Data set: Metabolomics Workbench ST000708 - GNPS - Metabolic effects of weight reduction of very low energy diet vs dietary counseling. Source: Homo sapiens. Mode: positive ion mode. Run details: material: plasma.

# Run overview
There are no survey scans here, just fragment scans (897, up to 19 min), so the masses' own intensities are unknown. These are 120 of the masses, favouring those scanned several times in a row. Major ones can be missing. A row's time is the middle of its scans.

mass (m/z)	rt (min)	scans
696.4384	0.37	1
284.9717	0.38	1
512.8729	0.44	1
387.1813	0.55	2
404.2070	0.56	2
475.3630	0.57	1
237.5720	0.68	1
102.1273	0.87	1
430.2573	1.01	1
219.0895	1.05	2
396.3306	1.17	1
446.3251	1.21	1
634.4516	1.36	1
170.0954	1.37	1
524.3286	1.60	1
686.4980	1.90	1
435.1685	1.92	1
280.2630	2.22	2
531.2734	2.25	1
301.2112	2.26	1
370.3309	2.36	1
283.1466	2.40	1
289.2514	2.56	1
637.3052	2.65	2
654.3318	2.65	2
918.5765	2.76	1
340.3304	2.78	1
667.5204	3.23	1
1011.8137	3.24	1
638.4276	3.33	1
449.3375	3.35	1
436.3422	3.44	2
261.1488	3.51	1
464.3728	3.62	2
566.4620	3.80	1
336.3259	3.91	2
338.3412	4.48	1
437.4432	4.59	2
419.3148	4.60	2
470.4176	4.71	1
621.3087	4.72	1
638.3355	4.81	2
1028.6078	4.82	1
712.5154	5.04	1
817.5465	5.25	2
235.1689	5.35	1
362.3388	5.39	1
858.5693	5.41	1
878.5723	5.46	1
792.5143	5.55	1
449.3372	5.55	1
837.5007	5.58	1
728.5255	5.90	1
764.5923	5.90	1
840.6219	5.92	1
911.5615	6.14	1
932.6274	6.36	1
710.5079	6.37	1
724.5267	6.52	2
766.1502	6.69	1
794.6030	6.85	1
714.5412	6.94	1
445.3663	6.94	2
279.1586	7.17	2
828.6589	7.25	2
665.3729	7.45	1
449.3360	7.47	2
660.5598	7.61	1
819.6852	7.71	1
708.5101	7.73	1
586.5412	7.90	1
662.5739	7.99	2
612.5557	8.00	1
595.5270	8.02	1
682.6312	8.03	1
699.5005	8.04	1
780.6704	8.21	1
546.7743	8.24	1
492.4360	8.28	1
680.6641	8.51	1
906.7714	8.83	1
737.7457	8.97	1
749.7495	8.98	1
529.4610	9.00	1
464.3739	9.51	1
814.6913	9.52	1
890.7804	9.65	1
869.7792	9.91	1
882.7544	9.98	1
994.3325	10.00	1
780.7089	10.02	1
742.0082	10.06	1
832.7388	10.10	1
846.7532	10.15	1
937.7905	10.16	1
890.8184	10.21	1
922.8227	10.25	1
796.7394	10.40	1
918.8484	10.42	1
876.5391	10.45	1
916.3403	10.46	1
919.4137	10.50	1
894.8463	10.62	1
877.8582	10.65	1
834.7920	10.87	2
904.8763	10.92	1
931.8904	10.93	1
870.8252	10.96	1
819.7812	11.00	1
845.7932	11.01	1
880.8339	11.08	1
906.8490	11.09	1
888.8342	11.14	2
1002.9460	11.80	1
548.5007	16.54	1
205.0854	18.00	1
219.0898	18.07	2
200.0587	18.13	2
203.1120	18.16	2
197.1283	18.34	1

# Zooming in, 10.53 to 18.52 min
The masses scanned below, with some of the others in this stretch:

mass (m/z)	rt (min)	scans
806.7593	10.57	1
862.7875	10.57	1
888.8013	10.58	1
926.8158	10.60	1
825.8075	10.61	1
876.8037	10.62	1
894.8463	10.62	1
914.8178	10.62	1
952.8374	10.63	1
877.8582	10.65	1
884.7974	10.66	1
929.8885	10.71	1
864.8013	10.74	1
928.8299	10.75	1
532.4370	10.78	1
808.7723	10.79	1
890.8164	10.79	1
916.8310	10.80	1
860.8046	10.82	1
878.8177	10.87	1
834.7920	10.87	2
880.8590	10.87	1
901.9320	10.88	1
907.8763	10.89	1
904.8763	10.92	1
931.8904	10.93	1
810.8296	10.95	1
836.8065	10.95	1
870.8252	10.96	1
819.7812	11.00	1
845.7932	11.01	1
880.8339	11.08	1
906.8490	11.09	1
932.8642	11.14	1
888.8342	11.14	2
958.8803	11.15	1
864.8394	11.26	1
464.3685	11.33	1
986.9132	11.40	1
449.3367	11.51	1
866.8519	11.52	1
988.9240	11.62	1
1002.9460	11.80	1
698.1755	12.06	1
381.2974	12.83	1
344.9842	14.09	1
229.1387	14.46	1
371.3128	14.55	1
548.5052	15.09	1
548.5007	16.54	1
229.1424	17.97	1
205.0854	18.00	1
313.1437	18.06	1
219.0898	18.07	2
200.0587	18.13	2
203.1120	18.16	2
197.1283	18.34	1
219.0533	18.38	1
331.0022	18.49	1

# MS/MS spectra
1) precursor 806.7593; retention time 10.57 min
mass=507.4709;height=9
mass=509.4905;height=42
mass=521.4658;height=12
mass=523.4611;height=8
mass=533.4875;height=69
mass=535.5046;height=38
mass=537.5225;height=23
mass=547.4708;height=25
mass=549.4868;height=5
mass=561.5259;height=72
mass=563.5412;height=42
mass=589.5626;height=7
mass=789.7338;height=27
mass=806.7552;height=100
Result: C51H100NO5+; most likely C51H96O5 as [M+NH4]+. No structure assigned.
Peak formulas, by exact mass:
509.4905: C33H65O3+
537.5225: C35H69O3+
549.4868: C35H65O4+
561.5259: C37H69O3+
563.5412: C37H71O3+
789.7338: C51H97O5+ (NH3 lost)
806.7552: C51H100NO5+ (precursor)

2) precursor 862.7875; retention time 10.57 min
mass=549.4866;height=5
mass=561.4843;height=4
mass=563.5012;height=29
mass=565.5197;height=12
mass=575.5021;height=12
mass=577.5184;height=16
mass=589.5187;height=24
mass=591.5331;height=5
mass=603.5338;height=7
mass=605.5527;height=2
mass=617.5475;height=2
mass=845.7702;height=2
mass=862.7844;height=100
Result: [M+NH4]+ of TG 51:2, C54H100O6 (rule-based lipid annotation). Only the total of carbons and double bonds is known.
Peak formulas, by exact mass:
549.4866: C35H65O4+
561.4843: C36H65O4+
563.5012: C36H67O4+
565.5197: C36H69O4+
575.5021: C37H67O4+
577.5184: C37H69O4+
589.5187: C38H69O4+
591.5331: C38H71O4+
603.5338: C39H71O4+
605.5527: C39H73O4+
617.5475: C40H73O4+
862.7844: C54H104NO6+ (precursor)

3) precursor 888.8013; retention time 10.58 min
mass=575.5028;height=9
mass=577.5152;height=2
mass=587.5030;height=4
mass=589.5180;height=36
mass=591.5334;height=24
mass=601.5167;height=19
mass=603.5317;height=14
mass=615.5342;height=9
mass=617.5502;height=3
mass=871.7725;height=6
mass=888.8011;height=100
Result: Level 3: TG 53:3 | C56H102O6 | [M+NH4]+.
Peak formulas, by exact mass:
575.5028: C37H67O4+
587.5030: C38H67O4+
589.5180: C38H69O4+
591.5334: C38H71O4+
601.5167: C39H69O4+
603.5317: C39H71O4+
615.5342: C40H71O4+
617.5502: C40H73O4+
871.7725: C56H103O6+ (NH3 lost)
888.8011: C56H106NO6+ (precursor)

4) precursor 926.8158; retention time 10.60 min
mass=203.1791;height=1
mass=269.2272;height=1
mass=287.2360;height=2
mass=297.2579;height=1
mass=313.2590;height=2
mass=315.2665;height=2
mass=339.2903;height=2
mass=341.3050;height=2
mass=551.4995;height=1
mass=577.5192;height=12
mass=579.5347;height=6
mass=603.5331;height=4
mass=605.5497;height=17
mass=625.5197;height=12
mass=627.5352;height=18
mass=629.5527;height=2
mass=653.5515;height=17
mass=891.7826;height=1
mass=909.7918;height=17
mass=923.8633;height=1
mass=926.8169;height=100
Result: Lipid: TG 56:5 (C59H104O6, [M+NH4]+).
Peak formulas, by exact mass:
203.1791: C15H23+
269.2272: C20H29+
287.2360: C20H31O+
297.2579: C22H33+
315.2665: C22H35O+
339.2903: C21H39O3+
341.3050: C21H41O3+
577.5192: C37H69O4+
579.5347: C37H71O4+
603.5331: C39H71O4+
605.5497: C39H73O4+
625.5197: C41H69O4+
627.5352: C41H71O4+
629.5527: C41H73O4+
653.5515: C43H73O4+
891.7826: C59H103O5+ (H2O + NH3 lost)
909.7918: C59H105O6+ (NH3 lost)
926.8169: C59H108NO6+ (precursor)

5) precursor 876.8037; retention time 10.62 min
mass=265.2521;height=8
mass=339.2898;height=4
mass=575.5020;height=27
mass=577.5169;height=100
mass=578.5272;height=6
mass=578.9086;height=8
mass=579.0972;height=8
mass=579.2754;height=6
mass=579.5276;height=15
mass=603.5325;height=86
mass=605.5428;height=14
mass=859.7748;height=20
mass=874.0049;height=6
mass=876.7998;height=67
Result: Level 3: TG 52:2 | C55H102O6 | [M+NH4]+.
Peak formulas, by exact mass:
265.2521: C18H33O+
339.2898: C21H39O3+
575.5020: C37H67O4+
577.5169: C37H69O4+
603.5325: C39H71O4+
859.7748: C55H103O6+ (NH3 lost)
876.7998: C55H106NO6+ (precursor)

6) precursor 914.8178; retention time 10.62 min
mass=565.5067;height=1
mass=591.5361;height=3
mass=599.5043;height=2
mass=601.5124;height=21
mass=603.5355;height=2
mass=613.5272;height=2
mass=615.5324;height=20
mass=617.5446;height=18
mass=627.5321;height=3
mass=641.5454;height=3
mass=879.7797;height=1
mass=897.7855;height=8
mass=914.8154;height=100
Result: [M+NH4]+ of TG 55:4, C58H104O6 (rule-based lipid annotation).
Peak formulas, by exact mass:
591.5361: C38H71O4+
599.5043: C39H67O4+
603.5355: C39H71O4+
615.5324: C40H71O4+
627.5321: C41H71O4+
879.7797: C58H103O5+ (H2O + NH3 lost)
897.7855: C58H105O6+ (NH3 lost)
914.8154: C58H108NO6+ (precursor)

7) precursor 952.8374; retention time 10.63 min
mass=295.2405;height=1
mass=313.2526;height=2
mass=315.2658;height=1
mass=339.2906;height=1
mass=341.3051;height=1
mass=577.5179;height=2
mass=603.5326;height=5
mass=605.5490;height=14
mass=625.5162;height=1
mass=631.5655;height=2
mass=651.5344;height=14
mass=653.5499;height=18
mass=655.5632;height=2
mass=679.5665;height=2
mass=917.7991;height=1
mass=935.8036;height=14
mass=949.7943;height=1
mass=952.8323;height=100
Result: triacylglycerol; TG 58:6; C61H106O6; [M+NH4]+.
Peak formulas, by exact mass:
295.2405: C22H31+
313.2526: C22H33O+
339.2906: C21H39O3+
341.3051: C21H41O3+
577.5179: C37H69O4+
603.5326: C39H71O4+
605.5490: C39H73O4+
625.5162: C41H69O4+
631.5655: C41H75O4+
651.5344: C43H71O4+
653.5499: C43H73O4+
655.5632: C43H75O4+
679.5665: C45H75O4+
917.7991: C61H105O5+ (H2O + NH3 lost)
935.8036: C61H107O6+ (NH3 lost)
952.8323: C61H110NO6+ (precursor)

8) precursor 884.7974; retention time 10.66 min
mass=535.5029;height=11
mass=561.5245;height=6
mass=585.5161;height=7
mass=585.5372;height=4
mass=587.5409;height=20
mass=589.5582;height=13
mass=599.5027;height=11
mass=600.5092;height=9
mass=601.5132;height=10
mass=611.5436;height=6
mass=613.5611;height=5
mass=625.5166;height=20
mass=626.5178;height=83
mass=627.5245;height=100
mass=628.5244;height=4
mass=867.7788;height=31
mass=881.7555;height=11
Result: Tentative composition C57H104NO5+. What was isolated is the M+2 isotope of that ion.

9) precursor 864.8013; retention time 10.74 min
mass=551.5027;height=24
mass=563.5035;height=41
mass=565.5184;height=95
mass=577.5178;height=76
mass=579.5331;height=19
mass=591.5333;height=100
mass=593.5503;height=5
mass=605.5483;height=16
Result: Level 3: TG 51:1 | C54H102O6 | [M+NH4]+.
Peak formulas, by exact mass:
551.5027: C35H67O4+
563.5035: C36H67O4+
565.5184: C36H69O4+
577.5178: C37H69O4+
579.5331: C37H71O4+
591.5333: C38H71O4+
593.5503: C38H73O4+
605.5483: C39H73O4+

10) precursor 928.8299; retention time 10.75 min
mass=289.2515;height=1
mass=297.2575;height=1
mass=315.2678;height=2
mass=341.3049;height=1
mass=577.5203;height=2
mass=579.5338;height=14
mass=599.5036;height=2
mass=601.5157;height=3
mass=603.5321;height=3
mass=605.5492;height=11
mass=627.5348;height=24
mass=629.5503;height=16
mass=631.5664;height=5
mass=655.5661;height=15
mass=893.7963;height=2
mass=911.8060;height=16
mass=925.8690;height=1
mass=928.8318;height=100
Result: [M+NH4]+ of TG 56:4, C59H106O6 (rule-based lipid annotation).
Peak formulas, by exact mass:
289.2515: C20H33O+
297.2575: C22H33+
315.2678: C22H35O+
341.3049: C21H41O3+
577.5203: C37H69O4+
579.5338: C37H71O4+
599.5036: C39H67O4+
601.5157: C39H69O4+
603.5321: C39H71O4+
605.5492: C39H73O4+
627.5348: C41H71O4+
629.5503: C41H73O4+
631.5664: C41H75O4+
655.5661: C43H75O4+
893.7963: C59H105O5+ (H2O + NH3 lost)
911.8060: C59H107O6+ (NH3 lost)
928.8318: C59H110NO6+ (precursor)

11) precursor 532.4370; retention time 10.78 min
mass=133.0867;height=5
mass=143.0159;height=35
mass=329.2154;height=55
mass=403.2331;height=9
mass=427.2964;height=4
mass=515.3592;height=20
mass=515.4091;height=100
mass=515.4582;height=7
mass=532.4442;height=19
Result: Neutral losses: NH3 to 515.4091. Low-mass fragments fit 133.0867 C6H13O3+.

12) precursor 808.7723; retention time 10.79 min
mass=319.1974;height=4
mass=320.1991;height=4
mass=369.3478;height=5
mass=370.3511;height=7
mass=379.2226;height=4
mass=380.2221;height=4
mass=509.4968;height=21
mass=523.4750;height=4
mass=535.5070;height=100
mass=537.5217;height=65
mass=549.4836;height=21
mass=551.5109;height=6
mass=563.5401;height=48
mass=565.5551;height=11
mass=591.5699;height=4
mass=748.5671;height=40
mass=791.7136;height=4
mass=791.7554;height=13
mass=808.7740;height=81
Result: C51H102NO5+; most likely C51H98O5 as [M+NH4]+. No structure assigned. Class: Glycerolipids.
Peak formulas, by exact mass:
523.4750: C33H63O4+
535.5070: C35H67O3+
537.5217: C35H69O3+
563.5401: C37H71O3+
565.5551: C37H73O3+
591.5699: C39H75O3+
808.7740: C51H102NO5+ (precursor)

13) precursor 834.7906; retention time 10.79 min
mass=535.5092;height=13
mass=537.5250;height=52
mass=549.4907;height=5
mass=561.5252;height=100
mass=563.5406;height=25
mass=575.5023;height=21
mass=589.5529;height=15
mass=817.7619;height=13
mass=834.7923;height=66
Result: C53H104NO5+; most likely C53H100O5 as [M+NH4]+. No structure assigned. Class: Glycerolipids.
Peak formulas, by exact mass:
535.5092: C35H67O3+
537.5250: C35H69O3+
549.4907: C35H65O4+
561.5252: C37H69O3+
563.5406: C37H71O3+
589.5529: C39H73O3+
817.7619: C53H101O5+ (NH3 lost)
834.7923: C53H104NO5+ (precursor)

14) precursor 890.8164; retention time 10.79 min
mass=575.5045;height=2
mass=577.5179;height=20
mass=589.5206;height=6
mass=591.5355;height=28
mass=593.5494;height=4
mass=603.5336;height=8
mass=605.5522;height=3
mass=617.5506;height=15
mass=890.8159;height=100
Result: triacylglycerol; TG 53:2; C56H104O6; [M+NH4]+.
Peak formulas, by exact mass:
575.5045: C37H67O4+
577.5179: C37H69O4+
589.5206: C38H69O4+
591.5355: C38H71O4+
593.5494: C38H73O4+
603.5336: C39H71O4+
605.5522: C39H73O4+
617.5506: C40H73O4+
890.8159: C56H108NO6+ (precursor)

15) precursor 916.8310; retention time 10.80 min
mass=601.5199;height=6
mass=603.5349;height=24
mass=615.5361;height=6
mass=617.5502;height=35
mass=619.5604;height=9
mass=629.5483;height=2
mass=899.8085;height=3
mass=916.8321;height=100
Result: triacylglycerol; TG 55:3; C58H106O6; [M+NH4]+.
Peak formulas, by exact mass:
601.5199: C39H69O4+
603.5349: C39H71O4+
615.5361: C40H71O4+
617.5502: C40H73O4+
629.5483: C41H73O4+
899.8085: C58H107O6+ (NH3 lost)
916.8321: C58H110NO6+ (precursor)

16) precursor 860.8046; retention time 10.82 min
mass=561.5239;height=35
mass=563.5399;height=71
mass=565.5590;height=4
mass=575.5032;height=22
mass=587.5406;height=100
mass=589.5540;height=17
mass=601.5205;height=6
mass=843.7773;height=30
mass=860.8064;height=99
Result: C55H106NO5+; most likely C55H102O5 as [M+NH4]+. No structure assigned.
Peak formulas, by exact mass:
561.5239: C37H69O3+
563.5399: C37H71O3+
575.5032: C37H67O4+
587.5406: C39H71O3+
589.5540: C39H73O3+
843.7773: C55H103O5+ (NH3 lost)
860.8064: C55H106NO5+ (precursor)

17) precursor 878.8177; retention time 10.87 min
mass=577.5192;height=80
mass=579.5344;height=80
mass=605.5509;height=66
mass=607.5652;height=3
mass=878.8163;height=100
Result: triacylglycerol; TG 52:1; C55H104O6; [M+NH4]+.
Peak formulas, by exact mass:
577.5192: C37H69O4+
579.5344: C37H71O4+
605.5509: C39H73O4+
607.5652: C39H75O4+
878.8163: C55H108NO6+ (precursor)

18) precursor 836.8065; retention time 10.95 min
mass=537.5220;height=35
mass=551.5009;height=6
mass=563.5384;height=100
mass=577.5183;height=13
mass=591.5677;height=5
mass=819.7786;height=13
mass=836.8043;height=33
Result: Tentative composition C53H106NO5+.
Peak formulas, by exact mass:
537.5220: C35H69O3+
551.5009: C35H67O4+
563.5384: C37H71O3+
591.5677: C39H75O3+
819.7786: C53H103O5+ (NH3 lost)
836.8043: C53H106NO5+ (precursor)

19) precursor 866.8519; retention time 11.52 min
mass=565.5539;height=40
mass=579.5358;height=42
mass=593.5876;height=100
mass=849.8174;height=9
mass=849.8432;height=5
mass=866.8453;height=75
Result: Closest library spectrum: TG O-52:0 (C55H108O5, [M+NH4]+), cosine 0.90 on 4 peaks; too weak to name it.

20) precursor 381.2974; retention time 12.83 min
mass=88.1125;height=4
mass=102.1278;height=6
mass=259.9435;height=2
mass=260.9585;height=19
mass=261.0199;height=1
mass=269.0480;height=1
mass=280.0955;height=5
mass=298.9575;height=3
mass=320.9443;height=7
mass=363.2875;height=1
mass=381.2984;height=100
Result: Low-mass fragments fit 102.1278 C6H16N+, 88.1125 C5H14N+.

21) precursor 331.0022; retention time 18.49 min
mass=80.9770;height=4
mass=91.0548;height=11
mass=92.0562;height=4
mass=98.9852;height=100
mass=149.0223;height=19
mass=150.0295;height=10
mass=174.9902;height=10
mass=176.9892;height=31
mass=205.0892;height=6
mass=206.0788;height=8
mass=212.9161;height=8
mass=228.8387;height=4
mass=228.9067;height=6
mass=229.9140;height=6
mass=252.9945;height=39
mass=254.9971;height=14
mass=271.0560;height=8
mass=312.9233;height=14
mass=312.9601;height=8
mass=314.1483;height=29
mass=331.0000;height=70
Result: Low-mass fragments fit 91.0548 C7H7+.

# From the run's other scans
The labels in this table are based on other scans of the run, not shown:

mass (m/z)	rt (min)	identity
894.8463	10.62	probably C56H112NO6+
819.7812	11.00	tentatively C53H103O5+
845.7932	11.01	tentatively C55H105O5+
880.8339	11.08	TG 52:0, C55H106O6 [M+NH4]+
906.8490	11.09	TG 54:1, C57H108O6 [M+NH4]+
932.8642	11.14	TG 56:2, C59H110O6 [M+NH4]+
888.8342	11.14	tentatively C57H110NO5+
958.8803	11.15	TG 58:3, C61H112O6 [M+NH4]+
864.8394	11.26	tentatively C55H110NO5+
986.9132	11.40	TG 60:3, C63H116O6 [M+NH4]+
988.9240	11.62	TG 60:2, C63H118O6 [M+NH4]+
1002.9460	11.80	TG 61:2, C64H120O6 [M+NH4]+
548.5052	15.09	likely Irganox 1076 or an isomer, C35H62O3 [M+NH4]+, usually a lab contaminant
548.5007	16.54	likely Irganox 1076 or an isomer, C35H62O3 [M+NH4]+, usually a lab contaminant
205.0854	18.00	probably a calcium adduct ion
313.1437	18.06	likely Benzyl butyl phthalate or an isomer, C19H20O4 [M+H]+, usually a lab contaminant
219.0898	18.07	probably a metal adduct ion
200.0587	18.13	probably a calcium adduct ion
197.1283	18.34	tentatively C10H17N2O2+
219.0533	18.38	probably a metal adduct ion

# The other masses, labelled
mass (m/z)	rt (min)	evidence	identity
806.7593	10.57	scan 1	probably C51H96O5 [M+NH4]+
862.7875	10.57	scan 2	TG 51:2, C54H100O6 [M+NH4]+
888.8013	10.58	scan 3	TG 53:3, C56H102O6 [M+NH4]+
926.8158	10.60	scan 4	TG 56:5, C59H104O6 [M+NH4]+
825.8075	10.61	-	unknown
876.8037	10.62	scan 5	TG 52:2, C55H102O6 [M+NH4]+
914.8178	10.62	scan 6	TG 55:4, C58H104O6 [M+NH4]+
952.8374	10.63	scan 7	TG 58:6, C61H106O6 [M+NH4]+
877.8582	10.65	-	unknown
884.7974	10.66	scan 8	perhaps an isotope peak of C57H104NO5+
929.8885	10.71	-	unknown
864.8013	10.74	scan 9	TG 51:1, C54H102O6 [M+NH4]+
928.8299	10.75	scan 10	TG 56:4, C59H106O6 [M+NH4]+
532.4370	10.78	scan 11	unknown
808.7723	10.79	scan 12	probably C51H98O5 [M+NH4]+
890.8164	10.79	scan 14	TG 53:2, C56H104O6 [M+NH4]+
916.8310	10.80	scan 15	TG 55:3, C58H106O6 [M+NH4]+
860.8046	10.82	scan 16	probably C55H102O5 [M+NH4]+
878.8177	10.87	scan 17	TG 52:1, C55H104O6 [M+NH4]+
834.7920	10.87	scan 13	probably C53H100O5 [M+NH4]+
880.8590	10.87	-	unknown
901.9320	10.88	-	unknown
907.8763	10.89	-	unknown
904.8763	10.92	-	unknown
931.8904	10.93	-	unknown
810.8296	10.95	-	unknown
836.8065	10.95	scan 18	tentatively C53H106NO5+
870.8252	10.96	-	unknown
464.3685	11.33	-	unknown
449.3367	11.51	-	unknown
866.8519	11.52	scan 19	unknown
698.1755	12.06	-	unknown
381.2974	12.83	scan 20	unknown
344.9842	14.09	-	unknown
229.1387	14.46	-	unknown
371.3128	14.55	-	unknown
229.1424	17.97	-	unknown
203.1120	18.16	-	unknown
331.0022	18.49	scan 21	unknown